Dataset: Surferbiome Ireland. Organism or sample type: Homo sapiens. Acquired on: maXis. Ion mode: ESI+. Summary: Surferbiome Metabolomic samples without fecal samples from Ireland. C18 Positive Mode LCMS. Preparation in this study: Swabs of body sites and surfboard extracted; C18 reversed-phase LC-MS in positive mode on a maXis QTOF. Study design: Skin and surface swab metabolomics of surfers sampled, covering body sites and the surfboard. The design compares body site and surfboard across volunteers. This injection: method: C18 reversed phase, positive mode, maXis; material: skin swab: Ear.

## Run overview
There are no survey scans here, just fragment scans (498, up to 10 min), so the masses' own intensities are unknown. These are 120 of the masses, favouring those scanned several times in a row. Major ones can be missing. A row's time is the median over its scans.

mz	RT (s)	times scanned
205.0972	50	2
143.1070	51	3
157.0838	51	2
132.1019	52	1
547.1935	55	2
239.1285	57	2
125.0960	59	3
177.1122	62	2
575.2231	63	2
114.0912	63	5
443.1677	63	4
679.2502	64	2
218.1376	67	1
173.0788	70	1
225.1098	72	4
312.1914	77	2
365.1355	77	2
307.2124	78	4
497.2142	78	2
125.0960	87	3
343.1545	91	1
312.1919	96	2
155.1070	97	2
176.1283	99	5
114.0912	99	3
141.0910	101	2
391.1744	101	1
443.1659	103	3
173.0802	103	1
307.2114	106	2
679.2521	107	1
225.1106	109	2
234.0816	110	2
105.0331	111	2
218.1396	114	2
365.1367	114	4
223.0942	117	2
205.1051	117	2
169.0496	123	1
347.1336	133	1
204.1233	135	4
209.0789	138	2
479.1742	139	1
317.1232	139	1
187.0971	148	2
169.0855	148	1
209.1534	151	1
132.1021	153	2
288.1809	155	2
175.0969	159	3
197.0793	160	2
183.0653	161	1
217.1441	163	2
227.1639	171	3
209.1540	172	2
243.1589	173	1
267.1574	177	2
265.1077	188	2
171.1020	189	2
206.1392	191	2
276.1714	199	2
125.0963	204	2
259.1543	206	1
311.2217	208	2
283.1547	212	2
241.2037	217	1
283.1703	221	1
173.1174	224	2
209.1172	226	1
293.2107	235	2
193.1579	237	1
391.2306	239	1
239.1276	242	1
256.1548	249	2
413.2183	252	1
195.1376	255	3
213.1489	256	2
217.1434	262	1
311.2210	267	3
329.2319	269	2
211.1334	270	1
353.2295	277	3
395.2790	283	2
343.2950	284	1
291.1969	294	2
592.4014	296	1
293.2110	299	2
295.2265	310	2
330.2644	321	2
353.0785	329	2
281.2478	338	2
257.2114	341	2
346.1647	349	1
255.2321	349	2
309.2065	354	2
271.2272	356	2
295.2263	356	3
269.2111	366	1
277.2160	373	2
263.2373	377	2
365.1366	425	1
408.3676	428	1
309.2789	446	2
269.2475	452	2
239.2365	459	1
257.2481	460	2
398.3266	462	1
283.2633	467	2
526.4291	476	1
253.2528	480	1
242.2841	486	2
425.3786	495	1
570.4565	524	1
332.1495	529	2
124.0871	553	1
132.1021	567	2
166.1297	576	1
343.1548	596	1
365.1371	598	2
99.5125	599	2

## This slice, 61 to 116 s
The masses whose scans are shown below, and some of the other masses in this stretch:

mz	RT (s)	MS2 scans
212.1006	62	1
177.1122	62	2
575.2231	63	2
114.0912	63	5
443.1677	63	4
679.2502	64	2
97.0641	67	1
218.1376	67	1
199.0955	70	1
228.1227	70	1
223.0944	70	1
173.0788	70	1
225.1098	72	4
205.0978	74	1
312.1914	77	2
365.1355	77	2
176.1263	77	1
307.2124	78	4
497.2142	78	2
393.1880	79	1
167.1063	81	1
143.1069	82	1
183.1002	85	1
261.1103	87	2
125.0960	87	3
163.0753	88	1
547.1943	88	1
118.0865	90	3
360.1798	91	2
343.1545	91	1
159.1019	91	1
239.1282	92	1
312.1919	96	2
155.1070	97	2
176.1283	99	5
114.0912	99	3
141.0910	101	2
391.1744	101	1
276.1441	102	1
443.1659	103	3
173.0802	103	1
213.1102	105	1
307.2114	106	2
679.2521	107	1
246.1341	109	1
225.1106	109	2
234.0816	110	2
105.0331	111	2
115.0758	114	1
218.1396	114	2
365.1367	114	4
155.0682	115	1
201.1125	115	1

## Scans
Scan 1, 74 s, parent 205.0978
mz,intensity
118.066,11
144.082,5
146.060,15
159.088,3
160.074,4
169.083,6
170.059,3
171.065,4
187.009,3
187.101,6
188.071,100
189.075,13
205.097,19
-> Likely formula C11H12N2O2 ([M+H]+, ion C11H13N2O2+). This scan alone may not settle the call. (p = 0.84).
Ranked candidates for C11H12N2O2 [M+H]+:
- Tryptophan, NC(Cc1c[nH]c2ccccc12)C(=O)O, p=21%
- 2-(1H-indol-3-ylmethylamino)acetic acid, O=C(O)CNCc1c[nH]c2ccccc12, p=17%
- other, p=62%
Peaks:
- 205.097 C11H13N2O2+ (precursor)
- 188.071 C11H10NO2+ (loss of NH3)
- 146.060 C9H8NO+ (loss of C2H5NO)
- 144.082 C10H10N+ (loss of CH3NO2)

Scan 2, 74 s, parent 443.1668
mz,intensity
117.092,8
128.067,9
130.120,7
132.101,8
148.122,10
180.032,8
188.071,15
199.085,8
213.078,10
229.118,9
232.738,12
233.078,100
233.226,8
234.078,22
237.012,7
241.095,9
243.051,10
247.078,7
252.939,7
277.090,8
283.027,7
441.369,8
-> Best ion formula, uncertain: C22H28NaO8+. This scan alone may not settle the call. (p = 0.77).
Peaks:
- 277.090 C9H18NaO8+
- 247.078 C8H16NaO7+
- 243.051 C10H11O7+
- 233.078 C11H14NaO4+
- 117.092 C6H13O2+

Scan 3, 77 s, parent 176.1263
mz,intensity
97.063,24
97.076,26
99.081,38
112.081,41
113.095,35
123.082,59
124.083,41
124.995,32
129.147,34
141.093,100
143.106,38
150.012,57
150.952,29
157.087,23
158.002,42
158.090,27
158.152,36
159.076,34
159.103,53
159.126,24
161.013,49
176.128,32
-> No confident formula. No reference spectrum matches.

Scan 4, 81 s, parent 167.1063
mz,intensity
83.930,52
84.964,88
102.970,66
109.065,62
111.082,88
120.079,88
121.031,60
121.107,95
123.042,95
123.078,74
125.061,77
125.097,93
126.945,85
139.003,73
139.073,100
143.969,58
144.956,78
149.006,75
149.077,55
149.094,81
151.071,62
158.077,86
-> Best ion formula, uncertain: C10H15O2+. Some main peaks are unassigned, so the spectrum may be mixed.

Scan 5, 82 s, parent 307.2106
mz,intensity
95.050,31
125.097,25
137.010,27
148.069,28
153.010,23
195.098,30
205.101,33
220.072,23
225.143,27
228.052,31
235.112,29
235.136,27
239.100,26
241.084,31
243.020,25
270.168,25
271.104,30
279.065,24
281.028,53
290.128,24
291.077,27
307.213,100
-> By mass alone: 125.097 C8H13O+, 95.050 C6H7O+. No confident formula. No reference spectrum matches.

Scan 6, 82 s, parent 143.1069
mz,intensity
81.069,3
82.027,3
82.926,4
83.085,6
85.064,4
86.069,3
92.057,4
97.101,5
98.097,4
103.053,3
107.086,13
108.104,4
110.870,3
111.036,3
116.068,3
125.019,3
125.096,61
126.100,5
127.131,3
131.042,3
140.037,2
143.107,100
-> Likely formula C8H14O2 ([M+H]+, ion C8H15O2+). (p = 0.76).
Ranked candidates for C8H14O2 [M+H]+:
- CCCC1CCCC(=O)O1, p=21%
- gamma-Octanolactone, CCCCC1CCC(=O)O1, p=13%
- 4,4-dimethyloxepan-2-one, CC1(C)CCCOC(=O)C1, p=7%
- other, p=59%
Peaks:
- 143.107 C8H15O2+ (precursor)
- 125.096 C8H13O+ (loss of H2O)
- 107.086 C8H11+ (loss of 2 H2O)
- 97.101 C7H13+ (loss of CH2O2)
- 85.064 C5H9O+ (loss of C3H6O)
- 83.085 C6H11+ (loss of C2H4O2)

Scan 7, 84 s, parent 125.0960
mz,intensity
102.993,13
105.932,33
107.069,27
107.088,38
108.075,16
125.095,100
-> Likely formula C8H12O ([M+H]+, ion C8H13O+).

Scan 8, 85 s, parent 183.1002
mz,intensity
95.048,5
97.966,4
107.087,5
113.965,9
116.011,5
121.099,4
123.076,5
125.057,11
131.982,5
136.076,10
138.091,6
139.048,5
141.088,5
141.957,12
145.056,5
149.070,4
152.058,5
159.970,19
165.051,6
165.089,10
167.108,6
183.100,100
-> Precursor loses H2O to 165.089, CH5N to 152.058. No confident formula. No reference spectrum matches.

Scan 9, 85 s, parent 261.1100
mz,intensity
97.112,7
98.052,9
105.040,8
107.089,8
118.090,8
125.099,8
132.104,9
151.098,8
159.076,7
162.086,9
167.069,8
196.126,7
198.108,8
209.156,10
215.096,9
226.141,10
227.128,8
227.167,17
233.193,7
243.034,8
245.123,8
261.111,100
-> Best ion formula, uncertain: C13H18NaO4+. This scan alone may not settle the call.

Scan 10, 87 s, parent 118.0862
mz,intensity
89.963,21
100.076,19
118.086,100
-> The ion is C5H12NO2+. This scan alone may not settle the call.

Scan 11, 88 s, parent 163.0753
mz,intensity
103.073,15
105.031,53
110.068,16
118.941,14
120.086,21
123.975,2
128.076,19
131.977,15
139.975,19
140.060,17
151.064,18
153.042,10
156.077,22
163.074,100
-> The ion is C10H11O2+. This scan alone may not settle the call. Some main peaks are unassigned, so the spectrum may be mixed.

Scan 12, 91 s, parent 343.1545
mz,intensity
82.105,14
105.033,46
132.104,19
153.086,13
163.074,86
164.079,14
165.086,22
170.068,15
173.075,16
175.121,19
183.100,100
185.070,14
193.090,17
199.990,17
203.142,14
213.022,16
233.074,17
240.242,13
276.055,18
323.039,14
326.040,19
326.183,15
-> Likely formula C20H22O5 ([M+H]+, ion C20H23O5+). Some main peaks are unassigned, so the spectrum may be mixed.

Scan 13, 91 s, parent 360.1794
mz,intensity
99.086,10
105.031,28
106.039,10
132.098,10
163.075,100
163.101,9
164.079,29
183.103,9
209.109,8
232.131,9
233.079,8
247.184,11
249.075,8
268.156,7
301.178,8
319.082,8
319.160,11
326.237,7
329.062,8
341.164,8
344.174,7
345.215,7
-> The ion is C20H26NO5+. This scan alone may not settle the call. (p = 0.91).
Peaks:
- 249.075 C13H13O5+
- 183.103 C10H15O3+
- 163.075 C10H11O2+

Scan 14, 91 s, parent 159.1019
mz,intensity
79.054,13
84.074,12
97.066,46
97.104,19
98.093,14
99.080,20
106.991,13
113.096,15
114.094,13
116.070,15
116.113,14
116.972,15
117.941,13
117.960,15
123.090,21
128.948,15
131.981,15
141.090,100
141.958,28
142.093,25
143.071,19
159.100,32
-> Likely formula C8H14O3 ([M+H]+, ion C8H15O3+). Some main peaks are unassigned, so the spectrum may be mixed.

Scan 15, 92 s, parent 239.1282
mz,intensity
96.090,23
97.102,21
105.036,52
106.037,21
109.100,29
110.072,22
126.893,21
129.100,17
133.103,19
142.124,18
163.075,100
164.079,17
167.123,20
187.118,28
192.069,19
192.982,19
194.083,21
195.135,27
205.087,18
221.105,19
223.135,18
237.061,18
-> Likely formula C13H18O4 ([M+H]+, ion C13H19O4+). Some main peaks are unassigned, so the spectrum may be mixed.

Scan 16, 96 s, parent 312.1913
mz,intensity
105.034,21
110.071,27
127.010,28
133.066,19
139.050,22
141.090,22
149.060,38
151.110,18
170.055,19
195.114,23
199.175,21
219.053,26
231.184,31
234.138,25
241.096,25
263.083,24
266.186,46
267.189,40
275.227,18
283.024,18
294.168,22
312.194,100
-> Best ion formula, uncertain: C15H26N3O4+. This spectrum alone may not be enough to confirm it.

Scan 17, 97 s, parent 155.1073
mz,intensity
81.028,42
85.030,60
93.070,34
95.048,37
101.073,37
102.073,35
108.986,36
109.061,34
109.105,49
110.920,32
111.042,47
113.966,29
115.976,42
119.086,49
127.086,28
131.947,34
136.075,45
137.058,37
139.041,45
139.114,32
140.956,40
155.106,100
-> The ion is C9H15O2+. Some main peaks are unassigned, so the spectrum may be mixed.

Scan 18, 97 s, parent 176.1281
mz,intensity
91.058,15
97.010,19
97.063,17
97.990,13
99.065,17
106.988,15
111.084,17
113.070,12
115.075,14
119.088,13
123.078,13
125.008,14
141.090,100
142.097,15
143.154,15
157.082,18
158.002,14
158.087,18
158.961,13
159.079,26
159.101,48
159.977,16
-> The ion is C8H18NO3+. Some main peaks are unassigned, so the spectrum may be mixed.

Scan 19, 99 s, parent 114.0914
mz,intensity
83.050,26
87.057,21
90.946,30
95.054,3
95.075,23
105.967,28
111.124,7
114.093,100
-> Precursor loses CH5N to 83.050. By mass alone: 83.050 C5H7O+. No confident formula. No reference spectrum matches.

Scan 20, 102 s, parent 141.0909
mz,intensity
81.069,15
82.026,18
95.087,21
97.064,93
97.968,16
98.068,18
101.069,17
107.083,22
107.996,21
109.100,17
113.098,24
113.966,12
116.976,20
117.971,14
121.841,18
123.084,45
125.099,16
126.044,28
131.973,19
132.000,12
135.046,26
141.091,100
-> The ion is C8H13O2+.

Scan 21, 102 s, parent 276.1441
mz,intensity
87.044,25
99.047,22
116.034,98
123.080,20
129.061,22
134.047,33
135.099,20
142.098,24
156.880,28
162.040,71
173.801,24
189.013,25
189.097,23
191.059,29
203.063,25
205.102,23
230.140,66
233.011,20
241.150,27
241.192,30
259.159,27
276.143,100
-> By mass alone: 116.034 C4H6NO3+, 87.044 C4H7O2+. No confident formula. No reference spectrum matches.

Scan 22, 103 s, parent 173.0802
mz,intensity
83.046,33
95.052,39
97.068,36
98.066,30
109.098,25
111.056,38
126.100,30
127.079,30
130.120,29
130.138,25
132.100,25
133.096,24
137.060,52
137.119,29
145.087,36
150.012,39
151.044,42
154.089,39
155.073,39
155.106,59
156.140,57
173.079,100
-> By mass alone: 111.056 C5H7N2O+. No confident formula. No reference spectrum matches.

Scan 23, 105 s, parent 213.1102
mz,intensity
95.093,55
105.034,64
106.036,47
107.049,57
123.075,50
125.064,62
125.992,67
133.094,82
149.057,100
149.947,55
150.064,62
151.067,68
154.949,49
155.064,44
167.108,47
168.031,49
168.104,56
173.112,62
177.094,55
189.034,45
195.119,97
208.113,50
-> No confident formula. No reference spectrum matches.

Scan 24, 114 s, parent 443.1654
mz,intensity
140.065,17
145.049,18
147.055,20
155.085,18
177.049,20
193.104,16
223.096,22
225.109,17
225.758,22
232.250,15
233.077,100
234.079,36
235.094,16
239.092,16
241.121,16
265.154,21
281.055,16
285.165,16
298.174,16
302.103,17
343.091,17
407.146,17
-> Best ion formula, uncertain: C22H28NaO8+. This scan alone may not settle the call.

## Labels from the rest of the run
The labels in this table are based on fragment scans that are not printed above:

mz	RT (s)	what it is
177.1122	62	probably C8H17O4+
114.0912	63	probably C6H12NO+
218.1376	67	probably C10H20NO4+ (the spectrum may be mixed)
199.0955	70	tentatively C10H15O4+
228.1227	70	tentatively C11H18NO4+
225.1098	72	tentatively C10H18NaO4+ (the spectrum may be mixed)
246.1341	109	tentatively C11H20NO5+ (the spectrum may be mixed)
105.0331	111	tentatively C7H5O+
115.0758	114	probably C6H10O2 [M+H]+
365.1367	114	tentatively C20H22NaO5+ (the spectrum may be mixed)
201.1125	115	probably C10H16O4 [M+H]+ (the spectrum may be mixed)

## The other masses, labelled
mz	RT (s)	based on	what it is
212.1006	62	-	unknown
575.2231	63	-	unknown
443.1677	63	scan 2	tentatively C22H28NaO8+
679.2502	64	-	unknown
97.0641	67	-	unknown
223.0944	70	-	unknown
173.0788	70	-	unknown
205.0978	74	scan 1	probably C11H12N2O2 [M+H]+
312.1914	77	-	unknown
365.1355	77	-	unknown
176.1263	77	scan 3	unknown
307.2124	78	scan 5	unknown
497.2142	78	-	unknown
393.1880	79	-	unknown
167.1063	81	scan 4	tentatively C10H15O2+ (the spectrum may be mixed)
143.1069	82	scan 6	probably C8H14O2 [M+H]+
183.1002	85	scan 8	unknown
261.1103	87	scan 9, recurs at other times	tentatively C13H18NaO4+ (perhaps background, or a peak's tail)
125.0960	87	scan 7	probably C8H12O [M+H]+
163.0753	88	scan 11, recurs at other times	probably C10H11O2+ (the spectrum may be mixed) (perhaps background, or a peak's tail)
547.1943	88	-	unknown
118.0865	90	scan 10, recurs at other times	probably C5H12NO2+ (perhaps background, or a peak's tail)
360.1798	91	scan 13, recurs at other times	probably C20H26NO5+ (perhaps background, or a peak's tail)
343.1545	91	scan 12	probably C20H22O5 [M+H]+ (the spectrum may be mixed)
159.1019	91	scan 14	probably C8H14O3 [M+H]+ (the spectrum may be mixed)
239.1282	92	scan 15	probably C13H18O4 [M+H]+ (the spectrum may be mixed)
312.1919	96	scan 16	tentatively C15H26N3O4+
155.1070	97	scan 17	probably C9H15O2+ (the spectrum may be mixed)
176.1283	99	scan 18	probably C8H18NO3+ (the spectrum may be mixed)
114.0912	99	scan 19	unknown
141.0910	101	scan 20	probably C8H13O2+
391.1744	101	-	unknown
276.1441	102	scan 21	unknown
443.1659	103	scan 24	tentatively C22H28NaO8+
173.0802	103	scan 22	unknown
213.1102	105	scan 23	unknown
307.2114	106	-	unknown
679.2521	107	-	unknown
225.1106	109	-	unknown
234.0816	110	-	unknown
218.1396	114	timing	probably [M+NH4]+ of the molecule that gives 201.1125 (C10H16O4)
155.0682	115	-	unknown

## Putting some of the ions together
- At 115 s, 2 masses probably come from one molecule, C10H16O4: 201.1125 [M+H]+ and 218.1396 [M+NH4]+.